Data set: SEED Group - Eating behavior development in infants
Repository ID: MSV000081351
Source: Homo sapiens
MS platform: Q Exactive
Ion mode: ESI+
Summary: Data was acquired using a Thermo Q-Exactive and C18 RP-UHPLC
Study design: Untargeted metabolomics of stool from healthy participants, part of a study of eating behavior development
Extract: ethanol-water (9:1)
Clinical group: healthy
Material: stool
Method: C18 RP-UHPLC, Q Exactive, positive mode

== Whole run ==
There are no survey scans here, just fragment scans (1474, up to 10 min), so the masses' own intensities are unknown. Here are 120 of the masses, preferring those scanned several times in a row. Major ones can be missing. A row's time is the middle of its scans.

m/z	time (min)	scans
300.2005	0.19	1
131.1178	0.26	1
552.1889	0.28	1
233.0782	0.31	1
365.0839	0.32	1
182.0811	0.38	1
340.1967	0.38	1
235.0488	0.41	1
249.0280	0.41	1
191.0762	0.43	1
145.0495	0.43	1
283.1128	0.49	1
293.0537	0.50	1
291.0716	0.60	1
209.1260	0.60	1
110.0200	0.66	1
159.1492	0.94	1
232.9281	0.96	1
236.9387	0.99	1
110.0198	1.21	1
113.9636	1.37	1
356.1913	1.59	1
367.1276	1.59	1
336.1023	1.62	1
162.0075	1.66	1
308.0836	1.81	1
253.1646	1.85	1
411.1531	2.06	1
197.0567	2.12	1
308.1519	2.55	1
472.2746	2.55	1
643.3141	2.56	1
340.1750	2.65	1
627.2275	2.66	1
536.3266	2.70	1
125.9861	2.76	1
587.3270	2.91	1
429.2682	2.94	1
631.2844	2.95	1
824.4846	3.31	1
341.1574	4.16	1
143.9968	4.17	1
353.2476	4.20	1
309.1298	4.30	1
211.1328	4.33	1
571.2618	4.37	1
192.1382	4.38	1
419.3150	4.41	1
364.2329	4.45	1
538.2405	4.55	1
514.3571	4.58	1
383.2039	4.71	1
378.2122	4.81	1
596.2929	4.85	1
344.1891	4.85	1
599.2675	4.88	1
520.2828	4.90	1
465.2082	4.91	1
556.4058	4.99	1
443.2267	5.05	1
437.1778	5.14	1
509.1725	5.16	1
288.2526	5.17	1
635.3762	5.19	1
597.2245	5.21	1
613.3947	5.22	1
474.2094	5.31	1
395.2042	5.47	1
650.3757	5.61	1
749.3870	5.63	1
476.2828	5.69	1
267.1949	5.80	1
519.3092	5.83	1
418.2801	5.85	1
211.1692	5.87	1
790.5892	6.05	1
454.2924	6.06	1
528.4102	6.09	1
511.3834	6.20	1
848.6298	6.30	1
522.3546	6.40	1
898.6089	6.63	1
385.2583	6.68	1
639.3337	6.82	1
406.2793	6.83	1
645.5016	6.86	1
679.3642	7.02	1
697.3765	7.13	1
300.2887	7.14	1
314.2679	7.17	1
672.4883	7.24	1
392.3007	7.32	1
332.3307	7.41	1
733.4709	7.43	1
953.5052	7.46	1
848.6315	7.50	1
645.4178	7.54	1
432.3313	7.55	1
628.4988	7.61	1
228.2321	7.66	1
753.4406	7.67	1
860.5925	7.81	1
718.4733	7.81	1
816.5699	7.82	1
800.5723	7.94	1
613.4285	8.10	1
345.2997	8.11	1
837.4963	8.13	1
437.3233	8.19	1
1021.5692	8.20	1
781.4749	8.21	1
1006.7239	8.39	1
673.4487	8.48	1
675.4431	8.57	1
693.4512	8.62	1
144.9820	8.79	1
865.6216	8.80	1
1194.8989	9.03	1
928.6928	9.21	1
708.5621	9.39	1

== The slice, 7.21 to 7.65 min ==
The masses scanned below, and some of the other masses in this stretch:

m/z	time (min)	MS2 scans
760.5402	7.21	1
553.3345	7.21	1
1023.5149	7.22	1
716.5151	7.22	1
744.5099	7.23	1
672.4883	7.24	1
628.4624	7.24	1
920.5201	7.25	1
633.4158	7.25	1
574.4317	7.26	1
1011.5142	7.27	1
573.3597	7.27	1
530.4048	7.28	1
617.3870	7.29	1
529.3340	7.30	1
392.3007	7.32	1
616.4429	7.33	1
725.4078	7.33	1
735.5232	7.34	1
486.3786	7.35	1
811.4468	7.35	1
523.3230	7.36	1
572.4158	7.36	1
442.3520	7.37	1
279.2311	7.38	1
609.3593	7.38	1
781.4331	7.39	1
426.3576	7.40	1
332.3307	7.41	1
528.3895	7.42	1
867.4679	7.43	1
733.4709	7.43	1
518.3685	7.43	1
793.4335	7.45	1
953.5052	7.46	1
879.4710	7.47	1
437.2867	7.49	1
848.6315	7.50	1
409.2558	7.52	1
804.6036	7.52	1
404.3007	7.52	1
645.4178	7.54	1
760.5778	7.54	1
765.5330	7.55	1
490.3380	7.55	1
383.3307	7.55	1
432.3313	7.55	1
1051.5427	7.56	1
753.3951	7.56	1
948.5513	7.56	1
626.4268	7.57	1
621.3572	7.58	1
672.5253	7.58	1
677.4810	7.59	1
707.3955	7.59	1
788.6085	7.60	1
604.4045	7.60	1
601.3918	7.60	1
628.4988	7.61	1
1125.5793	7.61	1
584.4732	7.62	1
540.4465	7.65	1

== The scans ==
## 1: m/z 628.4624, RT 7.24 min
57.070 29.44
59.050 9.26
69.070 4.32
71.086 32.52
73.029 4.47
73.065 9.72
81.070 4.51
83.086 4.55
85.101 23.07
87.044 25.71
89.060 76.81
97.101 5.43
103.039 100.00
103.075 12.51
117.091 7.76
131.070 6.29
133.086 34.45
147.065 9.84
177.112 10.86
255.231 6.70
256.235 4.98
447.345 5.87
Tentatively CCCCCCCCCCCCCOCCOCCOCCOCCOCCOCCOCCOCCOCC(=O)O or a related isomer (C31H62O11, [M+NH4]+). (p = 0.57). Class: Carboxylic acids and derivatives.
Peaks:
m/z 255.231 C16H31O2+
m/z 177.112 C8H17O4+
m/z 147.065 C6H11O4+
m/z 131.070 C6H11O3+
m/z 117.091 C6H13O2+
m/z 103.075 C5H11O2+
m/z 103.039 C4H7O3+
m/z 97.101 C7H13+
m/z 89.060 C4H9O2+
m/z 87.044 C4H7O2+
m/z 85.101 C6H13+
m/z 83.086 C6H11+
m/z 81.070 C6H9+
m/z 73.065 C4H9O+
m/z 73.029 C3H5O2+
m/z 71.086 C5H11+
m/z 69.070 C5H9+
m/z 59.050 C3H7O+
m/z 57.070 C4H9+

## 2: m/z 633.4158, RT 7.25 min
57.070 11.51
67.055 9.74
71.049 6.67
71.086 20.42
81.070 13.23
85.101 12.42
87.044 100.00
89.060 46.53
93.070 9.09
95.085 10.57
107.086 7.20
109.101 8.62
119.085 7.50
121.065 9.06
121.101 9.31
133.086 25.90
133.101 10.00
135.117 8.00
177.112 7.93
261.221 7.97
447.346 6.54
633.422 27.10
Comes out with scan 1, and together they fit one molecule, C31H62O11, as [M+NH4]+ there and [M+Na]+ here. Tentatively CCCCCCCCCCCCCOCCOCCOCCOCCOCCOCCOCCOCCOCC(=O)O or a related isomer (C31H62O11, [M+Na]+). (p = 0.50). Class: Carboxylic acids and derivatives. Another ion of the same compound would help confirm this.
Peaks:
m/z 633.422 precursor
m/z 447.346 C28H47O4+
m/z 261.221 C18H29O+
m/z 177.112 C8H17O4+
m/z 135.117 C10H15+
m/z 121.065 C8H9O+
m/z 119.085 C9H11+
m/z 109.101 C8H13+
m/z 107.086 C8H11+
m/z 95.085 C7H11+
m/z 93.070 C7H9+
m/z 89.060 C4H9O2+
m/z 87.044 C4H7O2+
m/z 85.101 C6H13+
m/z 81.070 C6H9+
m/z 71.086 C5H11+
m/z 71.049 C4H7O+
m/z 67.055 C5H7+
m/z 57.070 C4H9+

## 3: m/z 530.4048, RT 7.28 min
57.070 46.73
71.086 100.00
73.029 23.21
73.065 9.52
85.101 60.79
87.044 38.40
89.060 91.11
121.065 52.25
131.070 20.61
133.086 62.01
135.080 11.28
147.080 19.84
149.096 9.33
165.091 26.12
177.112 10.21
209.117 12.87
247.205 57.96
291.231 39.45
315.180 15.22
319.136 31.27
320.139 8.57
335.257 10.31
Likely formula C29H52O7 ([M+NH4]+, ion C29H56NO7+). (p = 0.98).
Chance of each structure for C29H52O7 [M+NH4]+:
CCCCCCCCCc1ccc(OCCOCCOCCOCCOCCOCCOCC)cc1 6%
CCCCCCCCCCCc1ccc(OCCOCCOCCOCCOCCOCCO)cc1 (in silico) 5%
something else 89%
Peaks:
m/z 315.180 C16H27O6+
m/z 291.231 C19H31O2+
m/z 247.205 C17H27O+
m/z 209.117 C12H17O3+
m/z 165.091 C10H13O2+
m/z 149.096 C10H13O+
m/z 147.080 C10H11O+
m/z 135.080 C9H11O+
m/z 131.070 C6H11O3+
m/z 121.065 C8H9O+
m/z 87.044 C4H7O2+
m/z 85.101 C6H13+
m/z 73.065 C4H9O+
m/z 73.029 C3H5O2+
m/z 71.086 C5H11+
m/z 57.070 C4H9+

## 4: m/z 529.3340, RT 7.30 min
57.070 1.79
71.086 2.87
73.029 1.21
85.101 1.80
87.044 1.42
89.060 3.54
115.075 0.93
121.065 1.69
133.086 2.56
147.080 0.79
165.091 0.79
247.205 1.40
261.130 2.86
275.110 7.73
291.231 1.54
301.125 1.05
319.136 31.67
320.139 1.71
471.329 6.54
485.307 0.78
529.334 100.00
Likely formula C26H50O9 ([M+Na]+, ion C26H50NaO9+). (p = 0.99).
Chance of each structure for C26H50O9 [M+Na]+:
CCCCCCCCCCCCCC(=O)OCCOCCOCCOCCOCCOCC(=O)O (in silico) 22%
something else 78%
Peaks:
m/z 529.334 precursor
m/z 471.329 C24H48NaO7+
m/z 319.136 C12H24NaO8+
m/z 275.110 C10H20NaO7+
m/z 261.130 C10H22NaO6+
m/z 247.205 C17H27O+
m/z 121.065 C8H9O+
m/z 89.060 C4H9O2+
m/z 87.044 C4H7O2+
m/z 85.101 C6H13+
m/z 71.086 C5H11+
m/z 57.070 C4H9+

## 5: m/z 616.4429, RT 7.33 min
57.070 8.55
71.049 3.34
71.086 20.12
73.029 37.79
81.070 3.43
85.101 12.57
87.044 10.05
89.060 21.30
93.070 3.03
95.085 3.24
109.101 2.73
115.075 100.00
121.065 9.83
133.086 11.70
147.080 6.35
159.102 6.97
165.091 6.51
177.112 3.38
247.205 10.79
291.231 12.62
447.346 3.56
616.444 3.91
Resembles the [M+NH4]+ spectrum of Nonoxynol-9 (CCCCCCCCCc1ccc(OCCOCCOCCOCCOCCOCCOCCOCCOCCO)cc1, m/z 634.4525); the precursor differs by -H2O. (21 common, 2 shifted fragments) Ion formula C33H62NO9+. The link is tentative.
Peaks:
m/z 616.444 precursor
m/z 291.231 C19H31O2+
m/z 247.205 C17H27O+
m/z 165.091 C10H13O2+
m/z 159.102 C8H15O3+
m/z 147.080 C10H11O+
m/z 121.065 C8H9O+
m/z 115.075 C6H11O2+
m/z 93.070 C7H9+
m/z 87.044 C4H7O2+
m/z 85.101 C6H13+
m/z 71.086 C5H11+
m/z 71.049 C4H7O+
m/z 57.070 C4H9+

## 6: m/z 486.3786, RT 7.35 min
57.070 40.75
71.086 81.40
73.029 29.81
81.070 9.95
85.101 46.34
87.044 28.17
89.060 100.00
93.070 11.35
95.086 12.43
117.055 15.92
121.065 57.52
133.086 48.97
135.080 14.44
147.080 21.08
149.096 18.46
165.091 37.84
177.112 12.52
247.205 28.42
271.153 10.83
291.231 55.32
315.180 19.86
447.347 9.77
Ion formula C27H52NO6+; adduct and structure open. (p = 0.93).
Peaks:
m/z 315.180 C16H27O6+
m/z 271.153 C14H23O5+
m/z 247.205 C17H27O+
m/z 165.091 C10H13O2+
m/z 149.096 C10H13O+
m/z 147.080 C10H11O+
m/z 135.080 C9H11O+
m/z 121.065 C8H9O+
m/z 117.055 C5H9O3+
m/z 95.086 C7H11+
m/z 93.070 C7H9+
m/z 87.044 C4H7O2+
m/z 85.101 C6H13+
m/z 81.070 C6H9+
m/z 73.029 C3H5O2+
m/z 71.086 C5H11+
m/z 57.070 C4H9+

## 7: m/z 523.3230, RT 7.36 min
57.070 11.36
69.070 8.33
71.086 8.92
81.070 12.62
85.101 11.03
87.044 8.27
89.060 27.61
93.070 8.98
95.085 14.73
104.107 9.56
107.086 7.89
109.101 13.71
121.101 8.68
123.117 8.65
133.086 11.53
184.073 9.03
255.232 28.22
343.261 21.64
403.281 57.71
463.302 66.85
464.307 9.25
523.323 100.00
Likely formula C27H48O8 ([M+Na]+, ion C27H48NaO8+). (p = 0.96).
Chance of each structure for C27H48O8 [M+Na]+:
2,3-diacetyloxypropyl 12-acetyloxyoctadecanoate, CCCCCCC(CCCCCCCCCCC(=O)OCC(COC(C)=O)OC(C)=O)OC(C)=O 12%
something else 88%
Peaks:
m/z 523.323 precursor
m/z 463.302 C25H44NaO6+
m/z 403.281 C23H40NaO4+
m/z 343.261 C21H36NaO2+
m/z 255.232 C16H31O2+
m/z 123.117 C9H15+
m/z 109.101 C8H13+
m/z 107.086 C8H11+
m/z 95.085 C7H11+
m/z 93.070 C7H9+
m/z 87.044 C4H7O2+
m/z 85.101 C6H13+
m/z 81.070 C6H9+
m/z 71.086 C5H11+
m/z 69.070 C5H9+
m/z 57.070 C4H9+

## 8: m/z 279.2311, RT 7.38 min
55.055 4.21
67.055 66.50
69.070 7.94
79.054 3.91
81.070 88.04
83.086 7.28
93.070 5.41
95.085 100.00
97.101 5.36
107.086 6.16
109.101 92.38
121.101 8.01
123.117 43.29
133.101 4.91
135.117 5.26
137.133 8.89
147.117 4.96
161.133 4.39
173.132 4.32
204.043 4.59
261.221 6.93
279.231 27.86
Ion formula C18H31O2+; adduct and structure open. (p = 1.00). Class: Fatty Acyls.
Peaks:
m/z 279.231 precursor
m/z 261.221 C18H29O+
m/z 161.133 C12H17+
m/z 147.117 C11H15+
m/z 137.133 C10H17+
m/z 135.117 C10H15+
m/z 123.117 C9H15+
m/z 109.101 C8H13+
m/z 107.086 C8H11+
m/z 97.101 C7H13+
m/z 95.085 C7H11+
m/z 93.070 C7H9+
m/z 83.086 C6H11+
m/z 81.070 C6H9+
m/z 69.070 C5H9+
m/z 67.055 C5H7+
m/z 55.055 C4H7+

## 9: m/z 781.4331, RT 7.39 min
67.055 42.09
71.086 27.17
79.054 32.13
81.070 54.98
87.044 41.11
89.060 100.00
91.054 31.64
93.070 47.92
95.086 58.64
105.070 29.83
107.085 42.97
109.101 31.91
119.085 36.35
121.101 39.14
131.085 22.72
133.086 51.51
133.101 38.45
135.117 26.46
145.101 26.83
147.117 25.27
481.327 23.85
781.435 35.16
Ion C41H65O14+; neutral C41H64O14, RDBE 10; structure open.
Peaks:
m/z 781.435 precursor
m/z 147.117 C11H15+
m/z 145.101 C11H13+
m/z 135.117 C10H15+
m/z 131.085 C10H11+
m/z 119.085 C9H11+
m/z 109.101 C8H13+
m/z 107.085 C8H11+
m/z 105.070 C8H9+
m/z 95.086 C7H11+
m/z 93.070 C7H9+
m/z 91.054 C7H7+
m/z 89.060 C4H9O2+
m/z 87.044 C4H7O2+
m/z 81.070 C6H9+
m/z 79.054 C6H7+
m/z 71.086 C5H11+
m/z 67.055 C5H7+

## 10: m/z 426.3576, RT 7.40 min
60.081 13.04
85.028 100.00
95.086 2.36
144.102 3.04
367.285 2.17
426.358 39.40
Ion formula C25H48NO4+; adduct and structure open. (p = 1.00). Class: Fatty Acyls.
Peaks:
m/z 426.358 precursor
m/z 85.028 C4H5O2+
m/z 60.081 C3H10N+

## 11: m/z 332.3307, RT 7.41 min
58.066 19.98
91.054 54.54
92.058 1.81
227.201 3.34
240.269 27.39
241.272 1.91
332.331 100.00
Benzyl-dimethyl-tetradecylammonium, CCCCCCCCCCCCCC[N+](C)(C)Cc1ccccc1 or a close isomer (C23H42N, [M]+). (p = 0.97). Class: Benzene and substituted derivatives.
Peaks:
m/z 332.331 precursor
m/z 240.269 C16H34N+
m/z 91.054 C7H7+
m/z 58.066 C3H8N+

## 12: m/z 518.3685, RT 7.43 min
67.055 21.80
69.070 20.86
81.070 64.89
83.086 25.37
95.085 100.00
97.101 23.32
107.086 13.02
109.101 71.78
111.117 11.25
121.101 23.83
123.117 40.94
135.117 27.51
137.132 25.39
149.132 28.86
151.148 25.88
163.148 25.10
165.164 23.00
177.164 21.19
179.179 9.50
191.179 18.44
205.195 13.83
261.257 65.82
Comes out with scan 7, and the two masses fit one molecule, C27H48O8, as [M+Na]+ there and [M+NH4]+ here. The ion is then C27H52NO8+.
Peaks:
m/z 261.257 C19H33+
m/z 205.195 C15H25+
m/z 191.179 C14H23+
m/z 179.179 C13H23+
m/z 177.164 C13H21+
m/z 165.164 C12H21+
m/z 163.148 C12H19+
m/z 151.148 C11H19+
m/z 149.132 C11H17+
m/z 137.132 C10H17+
m/z 135.117 C10H15+
m/z 123.117 C9H15+
m/z 111.117 C8H15+
m/z 109.101 C8H13+
m/z 107.086 C8H11+
m/z 97.101 C7H13+
m/z 95.085 C7H11+
m/z 83.086 C6H11+
m/z 81.070 C6H9+
m/z 69.070 C5H9+
m/z 67.055 C5H7+

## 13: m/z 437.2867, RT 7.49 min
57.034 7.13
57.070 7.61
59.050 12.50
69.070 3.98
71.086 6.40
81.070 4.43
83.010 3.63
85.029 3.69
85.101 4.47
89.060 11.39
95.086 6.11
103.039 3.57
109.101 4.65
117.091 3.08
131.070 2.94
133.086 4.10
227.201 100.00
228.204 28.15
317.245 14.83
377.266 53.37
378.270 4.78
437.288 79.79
Likely formula C23H42O6 ([M+Na]+, ion C23H42NaO6+). (p = 0.98).
Peaks:
m/z 437.288 precursor
m/z 377.266 C21H38NaO4+
m/z 317.245 C19H34NaO2+
m/z 227.201 C14H27O2+
m/z 109.101 C8H13+
m/z 95.086 C7H11+
m/z 85.101 C6H13+
m/z 81.070 C6H9+
m/z 71.086 C5H11+
m/z 59.050 C3H7O+
m/z 57.070 C4H9+
m/z 57.034 C3H5O+

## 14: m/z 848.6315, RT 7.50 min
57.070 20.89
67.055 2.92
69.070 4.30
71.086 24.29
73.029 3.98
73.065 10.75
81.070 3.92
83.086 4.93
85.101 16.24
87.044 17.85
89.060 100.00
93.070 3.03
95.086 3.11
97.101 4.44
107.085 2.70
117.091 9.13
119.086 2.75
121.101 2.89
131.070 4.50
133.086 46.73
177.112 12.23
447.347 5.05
Likely formula C42H86O15 ([M+NH4]+, ion C42H90NO15+). (p = 0.95). Class: Organooxygen compounds.
Peaks:
m/z 447.347 C28H47O4+
m/z 177.112 C8H17O4+
m/z 131.070 C6H11O3+
m/z 117.091 C6H13O2+
m/z 97.101 C7H13+
m/z 89.060 C4H9O2+
m/z 87.044 C4H7O2+
m/z 85.101 C6H13+
m/z 83.086 C6H11+
m/z 73.065 C4H9O+
m/z 71.086 C5H11+
m/z 69.070 C5H9+
m/z 57.070 C4H9+

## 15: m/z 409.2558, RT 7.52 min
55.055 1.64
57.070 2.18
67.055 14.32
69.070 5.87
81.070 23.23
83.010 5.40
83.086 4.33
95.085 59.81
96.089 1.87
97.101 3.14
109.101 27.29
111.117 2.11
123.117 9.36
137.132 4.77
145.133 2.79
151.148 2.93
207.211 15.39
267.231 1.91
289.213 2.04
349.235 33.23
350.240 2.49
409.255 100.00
Likely formula C21H38O6 ([M+Na]+, ion C21H38NaO6+). (p = 0.99).
Chance of each structure for C21H38O6 [M+Na]+:
(2,3-diacetyloxy-4-methyltetradecyl) acetate, CCCCCCCCCCC(C)C(OC(C)=O)C(COC(C)=O)OC(C)=O 5%
(6,10-diacetyloxy-3,7,11-trimethyldodecyl) acetate, CC(=O)OCCC(C)CCC(OC(C)=O)C(C)CCC(OC(C)=O)C(C)C 5%
CCCCCCCCCCCCC(OC(C)=O)C(COC(C)=O)OC(C)=O (in silico) 4%
something else 86%
Peaks:
m/z 409.255 precursor
m/z 349.235 C19H34NaO4+
m/z 207.211 C15H27+
m/z 151.148 C11H19+
m/z 137.132 C10H17+
m/z 123.117 C9H15+
m/z 109.101 C8H13+
m/z 97.101 C7H13+
m/z 95.085 C7H11+
m/z 83.086 C6H11+
m/z 83.010 C2H4NaO2+
m/z 81.070 C6H9+
m/z 69.070 C5H9+
m/z 67.055 C5H7+

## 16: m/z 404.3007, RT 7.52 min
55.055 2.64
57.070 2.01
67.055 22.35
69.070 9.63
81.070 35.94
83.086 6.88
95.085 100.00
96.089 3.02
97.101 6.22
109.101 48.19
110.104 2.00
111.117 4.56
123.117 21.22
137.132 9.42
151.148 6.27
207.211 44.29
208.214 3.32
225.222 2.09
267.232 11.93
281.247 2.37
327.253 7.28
Appears at about the same time as scan 15, and together they fit one molecule, C21H38O6, as [M+Na]+ there and [M+NH4]+ here. The ion is then C21H42NO6+.
Peaks:
m/z 327.253 C19H35O4+
m/z 267.232 C17H31O2+
m/z 207.211 C15H27+
m/z 151.148 C11H19+
m/z 137.132 C10H17+
m/z 123.117 C9H15+
m/z 111.117 C8H15+
m/z 109.101 C8H13+
m/z 97.101 C7H13+
m/z 95.085 C7H11+
m/z 83.086 C6H11+
m/z 81.070 C6H9+
m/z 69.070 C5H9+
m/z 67.055 C5H7+

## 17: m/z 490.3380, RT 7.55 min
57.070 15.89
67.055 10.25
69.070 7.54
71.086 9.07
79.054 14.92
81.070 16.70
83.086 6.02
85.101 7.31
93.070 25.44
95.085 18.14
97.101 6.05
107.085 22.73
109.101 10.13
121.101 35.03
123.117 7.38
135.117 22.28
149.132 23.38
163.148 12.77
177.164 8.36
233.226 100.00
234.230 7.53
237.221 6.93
Likely formula C25H44O8 ([M+NH4]+, ion C25H48NO8+). (p = 0.96). Class: Carboxylic acids and derivatives.
Peaks:
m/z 237.221 C16H29O+
m/z 233.226 C17H29+
m/z 177.164 C13H21+
m/z 163.148 C12H19+
m/z 149.132 C11H17+
m/z 135.117 C10H15+
m/z 123.117 C9H15+
m/z 109.101 C8H13+
m/z 107.085 C8H11+
m/z 97.101 C7H13+
m/z 95.085 C7H11+
m/z 93.070 C7H9+
m/z 85.101 C6H13+
m/z 83.086 C6H11+
m/z 81.070 C6H9+
m/z 79.054 C6H7+
m/z 71.086 C5H11+
m/z 69.070 C5H9+
m/z 67.055 C5H7+
m/z 57.070 C4H9+

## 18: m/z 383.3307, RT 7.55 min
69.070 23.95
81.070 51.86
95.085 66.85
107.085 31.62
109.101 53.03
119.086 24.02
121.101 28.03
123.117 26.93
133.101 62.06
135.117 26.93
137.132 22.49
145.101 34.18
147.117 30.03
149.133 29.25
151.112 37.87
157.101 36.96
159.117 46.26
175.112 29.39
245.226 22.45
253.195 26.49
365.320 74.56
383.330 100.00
Ion formula C27H43O+; adduct and structure open. (p = 1.00). Class: Steroids and steroid derivatives.
Peaks:
m/z 383.330 precursor
m/z 365.320 C27H41+
m/z 253.195 C19H25+
m/z 245.226 C18H29+
m/z 175.112 C12H15O+
m/z 159.117 C12H15+
m/z 157.101 C12H13+
m/z 151.112 C10H15O+
m/z 149.133 C11H17+
m/z 147.117 C11H15+
m/z 145.101 C11H13+
m/z 137.132 C10H17+
m/z 135.117 C10H15+
m/z 123.117 C9H15+
m/z 119.086 C9H11+
m/z 109.101 C8H13+
m/z 107.085 C8H11+
m/z 95.085 C7H11+
m/z 81.070 C6H9+
m/z 69.070 C5H9+

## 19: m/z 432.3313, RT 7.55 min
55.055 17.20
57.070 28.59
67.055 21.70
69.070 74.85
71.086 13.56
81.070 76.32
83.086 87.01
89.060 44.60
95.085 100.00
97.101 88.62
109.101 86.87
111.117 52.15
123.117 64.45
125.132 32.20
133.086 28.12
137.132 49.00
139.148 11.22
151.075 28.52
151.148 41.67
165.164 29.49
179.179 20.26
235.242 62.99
Elutes with scan 13, and together they fit one molecule, C23H42O6, as [M+Na]+ there and [M+NH4]+ here. That would make the ion C23H46NO6+.
Peaks:
m/z 235.242 C17H31+
m/z 179.179 C13H23+
m/z 165.164 C12H21+
m/z 151.148 C11H19+
m/z 151.075 C9H11O2+
m/z 139.148 C10H19+
m/z 137.132 C10H17+
m/z 125.132 C9H17+
m/z 123.117 C9H15+
m/z 111.117 C8H15+
m/z 109.101 C8H13+
m/z 97.101 C7H13+
m/z 95.085 C7H11+
m/z 83.086 C6H11+
m/z 81.070 C6H9+
m/z 71.086 C5H11+
m/z 69.070 C5H9+
m/z 67.055 C5H7+
m/z 57.070 C4H9+
m/z 55.055 C4H7+

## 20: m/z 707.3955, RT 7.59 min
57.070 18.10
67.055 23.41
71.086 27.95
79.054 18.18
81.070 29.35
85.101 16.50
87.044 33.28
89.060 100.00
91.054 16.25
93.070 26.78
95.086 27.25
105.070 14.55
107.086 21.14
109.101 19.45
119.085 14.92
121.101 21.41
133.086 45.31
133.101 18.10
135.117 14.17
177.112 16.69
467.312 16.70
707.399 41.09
By mass alone: 135.117 C10H15+, 119.085 C9H11+, 109.101 C8H13+, 107.086 C8H11+, 105.070 C8H9+, 95.086 C7H11+, 93.070 C7H9+, 91.054 C7H7+, 89.060 C4H9O2+, 87.044 C4H7O2+, 85.101 C6H13+, 81.070 C6H9+, 79.054 C6H7+, 71.086 C5H11+, 67.055 C5H7+, 57.070 C4H9+. Possible markers: 91.054 (benzyl or tropylium), 89.060 (polyethylene glycol unit). Candidate ion formulas, none certain: C31H64O15P+, score 0.24; C33H59N2O14+, score 0.08. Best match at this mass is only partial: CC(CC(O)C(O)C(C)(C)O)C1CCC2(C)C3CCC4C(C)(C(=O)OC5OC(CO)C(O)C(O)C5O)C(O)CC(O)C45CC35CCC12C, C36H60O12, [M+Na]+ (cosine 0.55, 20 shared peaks).

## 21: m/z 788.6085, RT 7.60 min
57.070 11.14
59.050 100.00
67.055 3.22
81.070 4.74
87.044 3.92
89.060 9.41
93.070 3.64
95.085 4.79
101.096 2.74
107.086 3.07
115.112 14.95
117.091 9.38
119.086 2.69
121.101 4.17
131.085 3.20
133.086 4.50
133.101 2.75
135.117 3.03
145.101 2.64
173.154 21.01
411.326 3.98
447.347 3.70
Likely formula C40H82O13 ([M+NH4]+, ion C40H86NO13+). (p = 0.84). Class: Organooxygen compounds.
Chance of each structure for C40H82O13 [M+NH4]+:
CCCCOCC(C)OCC(C)OCC(C)OCC(C)OCC(C)OCC(C)OCC(C)OCC(C)OCC(C)OCC(C)OCC(C)OCC(C)O 40%
CCCCOC(C)COC(C)COC(C)COC(C)COC(C)COC(C)COC(C)COC(C)COC(C)COC(C)COC(C)COC(C)CO 26%
something else 34%
Peaks:
m/z 173.154 C10H21O2+
m/z 117.091 C6H13O2+
m/z 115.112 C7H15O+
m/z 95.085 C7H11+
m/z 89.060 C4H9O2+
m/z 81.070 C6H9+
m/z 59.050 C3H7O+
m/z 57.070 C4H9+

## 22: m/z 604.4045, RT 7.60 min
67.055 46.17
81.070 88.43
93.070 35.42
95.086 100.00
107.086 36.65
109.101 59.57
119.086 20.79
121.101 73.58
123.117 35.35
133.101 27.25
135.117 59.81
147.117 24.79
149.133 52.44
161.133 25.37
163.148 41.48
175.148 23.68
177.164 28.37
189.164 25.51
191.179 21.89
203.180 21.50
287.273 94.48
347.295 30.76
Tentative composition C31H58NO10+. (p = 0.56).
Peaks:
m/z 347.295 C23H39O2+
m/z 287.273 C21H35+
m/z 203.180 C15H23+
m/z 191.179 C14H23+
m/z 189.164 C14H21+
m/z 177.164 C13H21+
m/z 175.148 C13H19+
m/z 163.148 C12H19+
m/z 161.133 C12H17+
m/z 149.133 C11H17+
m/z 147.117 C11H15+
m/z 135.117 C10H15+
m/z 123.117 C9H15+
m/z 119.086 C9H11+
m/z 109.101 C8H13+
m/z 107.086 C8H11+
m/z 95.086 C7H11+
m/z 93.070 C7H9+
m/z 81.070 C6H9+
m/z 67.055 C5H7+

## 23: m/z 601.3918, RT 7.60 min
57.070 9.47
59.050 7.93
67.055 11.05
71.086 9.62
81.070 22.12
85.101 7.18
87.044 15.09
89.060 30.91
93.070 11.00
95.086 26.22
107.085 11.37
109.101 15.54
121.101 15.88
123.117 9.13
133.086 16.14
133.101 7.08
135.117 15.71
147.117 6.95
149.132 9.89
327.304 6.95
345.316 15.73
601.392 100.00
Likely formula C30H58O10 ([M+Na]+, ion C30H58NaO10+). Another ion of the same compound would help confirm this. (p = 0.87).
Peaks:
m/z 601.392 precursor
m/z 327.304 C24H39+
m/z 149.132 C11H17+
m/z 147.117 C11H15+
m/z 135.117 C10H15+
m/z 123.117 C9H15+
m/z 109.101 C8H13+
m/z 107.085 C8H11+
m/z 95.086 C7H11+
m/z 93.070 C7H9+
m/z 89.060 C4H9O2+
m/z 87.044 C4H7O2+
m/z 85.101 C6H13+
m/z 81.070 C6H9+
m/z 71.086 C5H11+
m/z 67.055 C5H7+
m/z 59.050 C3H7O+
m/z 57.070 C4H9+

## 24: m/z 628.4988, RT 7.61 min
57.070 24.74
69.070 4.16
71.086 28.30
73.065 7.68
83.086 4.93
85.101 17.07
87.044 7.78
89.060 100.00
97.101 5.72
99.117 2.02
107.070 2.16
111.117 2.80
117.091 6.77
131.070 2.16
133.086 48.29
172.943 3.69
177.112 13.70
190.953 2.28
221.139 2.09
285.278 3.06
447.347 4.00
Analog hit: Polidocanol | CCCCCCCCCCCCOCCOCCOCCOCCOCCOCCOCCOCCOCCO | [M+NH4]+ | delta +28.0313 | +C2H4. (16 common, 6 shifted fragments) That gives C32H66O10 ([M+NH4]+). Likely change: C2H4 more (chain two carbons longer, or two methyls).
Peaks:
m/z 285.278 C18H37O2+
m/z 221.139 C10H21O5+
m/z 177.112 C8H17O4+
m/z 131.070 C6H11O3+
m/z 117.091 C6H13O2+
m/z 111.117 C8H15+
m/z 107.070 C4H11O3+
m/z 99.117 C7H15+
m/z 97.101 C7H13+
m/z 89.060 C4H9O2+
m/z 87.044 C4H7O2+
m/z 85.101 C6H13+
m/z 83.086 C6H11+
m/z 73.065 C4H9O+
m/z 71.086 C5H11+
m/z 69.070 C5H9+
m/z 57.070 C4H9+

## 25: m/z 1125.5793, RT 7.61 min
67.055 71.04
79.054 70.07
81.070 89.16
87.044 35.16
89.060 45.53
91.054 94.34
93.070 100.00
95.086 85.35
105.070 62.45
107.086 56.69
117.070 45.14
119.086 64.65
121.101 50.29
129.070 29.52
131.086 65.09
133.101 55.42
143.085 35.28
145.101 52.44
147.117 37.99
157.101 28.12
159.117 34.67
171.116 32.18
By mass alone: 171.116 C13H15+, 159.117 C12H15+, 157.101 C12H13+, 147.117 C11H15+, 145.101 C11H13+, 143.085 C11H11+, 131.086 C10H11+, 129.070 C10H9+, 119.086 C9H11+, 117.070 C9H9+, 107.086 C8H11+, 105.070 C8H9+, 95.086 C7H11+, 93.070 C7H9+, 91.054 C7H7+, 89.060 C4H9O2+, 87.044 C4H7O2+, 81.070 C6H9+, 79.054 C6H7+, 67.055 C5H7+. Possible markers: 91.054 (benzyl or tropylium), 89.060 (polyethylene glycol unit).

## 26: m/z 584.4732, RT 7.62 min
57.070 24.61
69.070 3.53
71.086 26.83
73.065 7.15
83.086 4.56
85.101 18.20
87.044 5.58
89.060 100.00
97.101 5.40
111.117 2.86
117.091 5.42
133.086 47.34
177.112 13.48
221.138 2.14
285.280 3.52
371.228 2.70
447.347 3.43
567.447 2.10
Tentatively CCCCCCCCCCCCCCOCCOCCOCCOCCOCCOCCOCCOCCO or a related isomer (C30H62O9, [M+NH4]+). (p = 0.50). Class: Organooxygen compounds.
Peaks:
m/z 177.112 C8H17O4+
m/z 117.091 C6H13O2+
m/z 97.101 C7H13+
m/z 89.060 C4H9O2+
m/z 87.044 C4H7O2+
m/z 85.101 C6H13+
m/z 83.086 C6H11+
m/z 73.065 C4H9O+
m/z 71.086 C5H11+
m/z 57.070 C4H9+

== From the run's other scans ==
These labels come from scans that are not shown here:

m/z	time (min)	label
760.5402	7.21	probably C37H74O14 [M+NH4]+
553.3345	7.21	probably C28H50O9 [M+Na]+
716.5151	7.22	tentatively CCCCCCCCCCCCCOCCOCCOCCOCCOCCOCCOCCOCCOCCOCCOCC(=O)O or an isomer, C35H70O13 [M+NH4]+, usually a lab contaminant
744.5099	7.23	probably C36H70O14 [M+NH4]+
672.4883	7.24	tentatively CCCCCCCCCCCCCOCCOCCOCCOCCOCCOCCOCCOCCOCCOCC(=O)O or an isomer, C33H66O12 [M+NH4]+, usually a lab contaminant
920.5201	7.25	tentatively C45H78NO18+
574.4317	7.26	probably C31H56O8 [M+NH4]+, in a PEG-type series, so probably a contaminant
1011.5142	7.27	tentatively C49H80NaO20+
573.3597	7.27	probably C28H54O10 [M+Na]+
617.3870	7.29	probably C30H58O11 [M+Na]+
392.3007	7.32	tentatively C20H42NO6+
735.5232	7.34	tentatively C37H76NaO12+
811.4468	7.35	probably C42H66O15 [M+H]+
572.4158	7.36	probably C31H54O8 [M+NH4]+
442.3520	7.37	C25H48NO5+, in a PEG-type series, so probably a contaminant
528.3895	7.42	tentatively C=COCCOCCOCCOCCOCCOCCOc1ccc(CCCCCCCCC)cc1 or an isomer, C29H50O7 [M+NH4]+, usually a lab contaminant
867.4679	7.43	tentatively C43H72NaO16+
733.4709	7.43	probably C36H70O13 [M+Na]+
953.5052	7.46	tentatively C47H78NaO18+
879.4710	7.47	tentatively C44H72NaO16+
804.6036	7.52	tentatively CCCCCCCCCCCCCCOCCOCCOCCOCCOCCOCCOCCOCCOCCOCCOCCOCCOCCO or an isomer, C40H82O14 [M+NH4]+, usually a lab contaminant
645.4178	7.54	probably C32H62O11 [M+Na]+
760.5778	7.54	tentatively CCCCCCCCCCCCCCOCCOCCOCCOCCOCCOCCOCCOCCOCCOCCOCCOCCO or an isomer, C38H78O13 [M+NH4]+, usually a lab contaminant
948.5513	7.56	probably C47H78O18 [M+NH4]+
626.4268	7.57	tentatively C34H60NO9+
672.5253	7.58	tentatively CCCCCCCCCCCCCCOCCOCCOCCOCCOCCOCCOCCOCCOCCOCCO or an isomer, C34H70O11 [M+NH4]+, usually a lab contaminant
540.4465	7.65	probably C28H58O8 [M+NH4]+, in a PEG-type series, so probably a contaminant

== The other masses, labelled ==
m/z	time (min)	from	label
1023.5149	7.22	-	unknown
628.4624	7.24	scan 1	tentatively CCCCCCCCCCCCCOCCOCCOCCOCCOCCOCCOCCOCCOCC(=O)O or an isomer, C31H62O11 [M+NH4]+, usually a lab contaminant
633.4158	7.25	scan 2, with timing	probably [M+Na]+ of the molecule that gives 628.4624 (C31H62O11), usually a lab contaminant
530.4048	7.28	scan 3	probably C29H52O7 [M+NH4]+, in a PEG-type series, so probably a contaminant
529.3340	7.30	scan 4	probably C26H50O9 [M+Na]+
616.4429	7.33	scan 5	C33H62NO9+
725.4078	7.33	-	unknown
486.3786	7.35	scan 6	C27H52NO6+, in a PEG-type series, so probably a contaminant
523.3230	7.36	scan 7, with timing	probably [M+Na]+ of the molecule that gives 518.3685 (C27H48O8)
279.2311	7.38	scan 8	C18H31O2+
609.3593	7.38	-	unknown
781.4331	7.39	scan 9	C41H65O14+
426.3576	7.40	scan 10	C25H48NO4+
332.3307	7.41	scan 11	Benzyl-dimethyl-tetradecylammonium or an isomer, C23H42N [M]+, usually a lab contaminant
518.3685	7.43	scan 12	probably C27H48O8 [M+NH4]+
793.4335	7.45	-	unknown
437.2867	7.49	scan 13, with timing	probably [M+Na]+ of the molecule that gives 432.3313 (C23H42O6)
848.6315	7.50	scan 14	probably C42H86O15 [M+NH4]+, in a PEG-type series, so probably a contaminant
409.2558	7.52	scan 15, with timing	probably [M+Na]+ of the molecule that gives 404.3007 (C21H38O6)
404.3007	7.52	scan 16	probably C21H38O6 [M+NH4]+
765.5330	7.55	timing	probably [M+Na]+ of the molecule that gives 760.5778 (C38H78O13), usually a lab contaminant
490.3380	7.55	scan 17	probably C25H44O8 [M+NH4]+
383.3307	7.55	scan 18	C27H43O+
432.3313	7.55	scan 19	probably C23H42O6 [M+NH4]+
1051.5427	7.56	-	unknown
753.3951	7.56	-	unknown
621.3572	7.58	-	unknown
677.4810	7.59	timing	probably [M+Na]+ of the molecule that gives 672.5253 (C34H70O11), usually a lab contaminant
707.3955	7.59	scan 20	unknown
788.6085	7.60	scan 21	probably C40H82O13 [M+NH4]+
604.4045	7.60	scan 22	tentatively C31H58NO10+
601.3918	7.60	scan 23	probably C30H58O10 [M+Na]+
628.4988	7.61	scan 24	probably C32H66O10 [M+NH4]+, in a PEG-type series, so probably a contaminant
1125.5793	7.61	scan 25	unknown
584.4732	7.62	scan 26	tentatively CCCCCCCCCCCCCCOCCOCCOCCOCCOCCOCCOCCOCCO or an isomer, C30H62O9 [M+NH4]+, usually a lab contaminant

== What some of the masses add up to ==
- At 7.24 min, 2 masses probably come from one molecule, tentatively CCCCCCCCCCCCCOCCOCCOCCOCCOCCOCCOCCOCCOCC(=O)O or an isomer (C31H62O11), usually a lab contaminant: 628.4624 [M+NH4]+ and 633.4158 [M+Na]+.
- At 7.43 min, 2 masses probably come from one molecule, C27H48O8: 518.3685 [M+NH4]+ and 523.3230 [M+Na]+.
- At 7.52 min, 2 masses probably come from one molecule, C21H38O6: 404.3007 [M+NH4]+ and 409.2558 [M+Na]+.
- At 7.54 min, 2 masses probably come from one molecule, tentatively CCCCCCCCCCCCCCOCCOCCOCCOCCOCCOCCOCCOCCOCCOCCOCCOCCO or an isomer (C38H78O13), usually a lab contaminant: 760.5778 [M+NH4]+ and 765.5330 [M+Na]+.
- At 7.55 min, 2 masses probably come from one molecule, C23H42O6: 432.3313 [M+NH4]+ and 437.2867 [M+Na]+.
- At 7.58 min, 2 masses probably come from one molecule, tentatively CCCCCCCCCCCCCCOCCOCCOCCOCCOCCOCCOCCOCCOCCOCCO or an isomer (C34H70O11), usually a lab contaminant: 672.5253 [M+NH4]+ and 677.4810 [M+Na]+.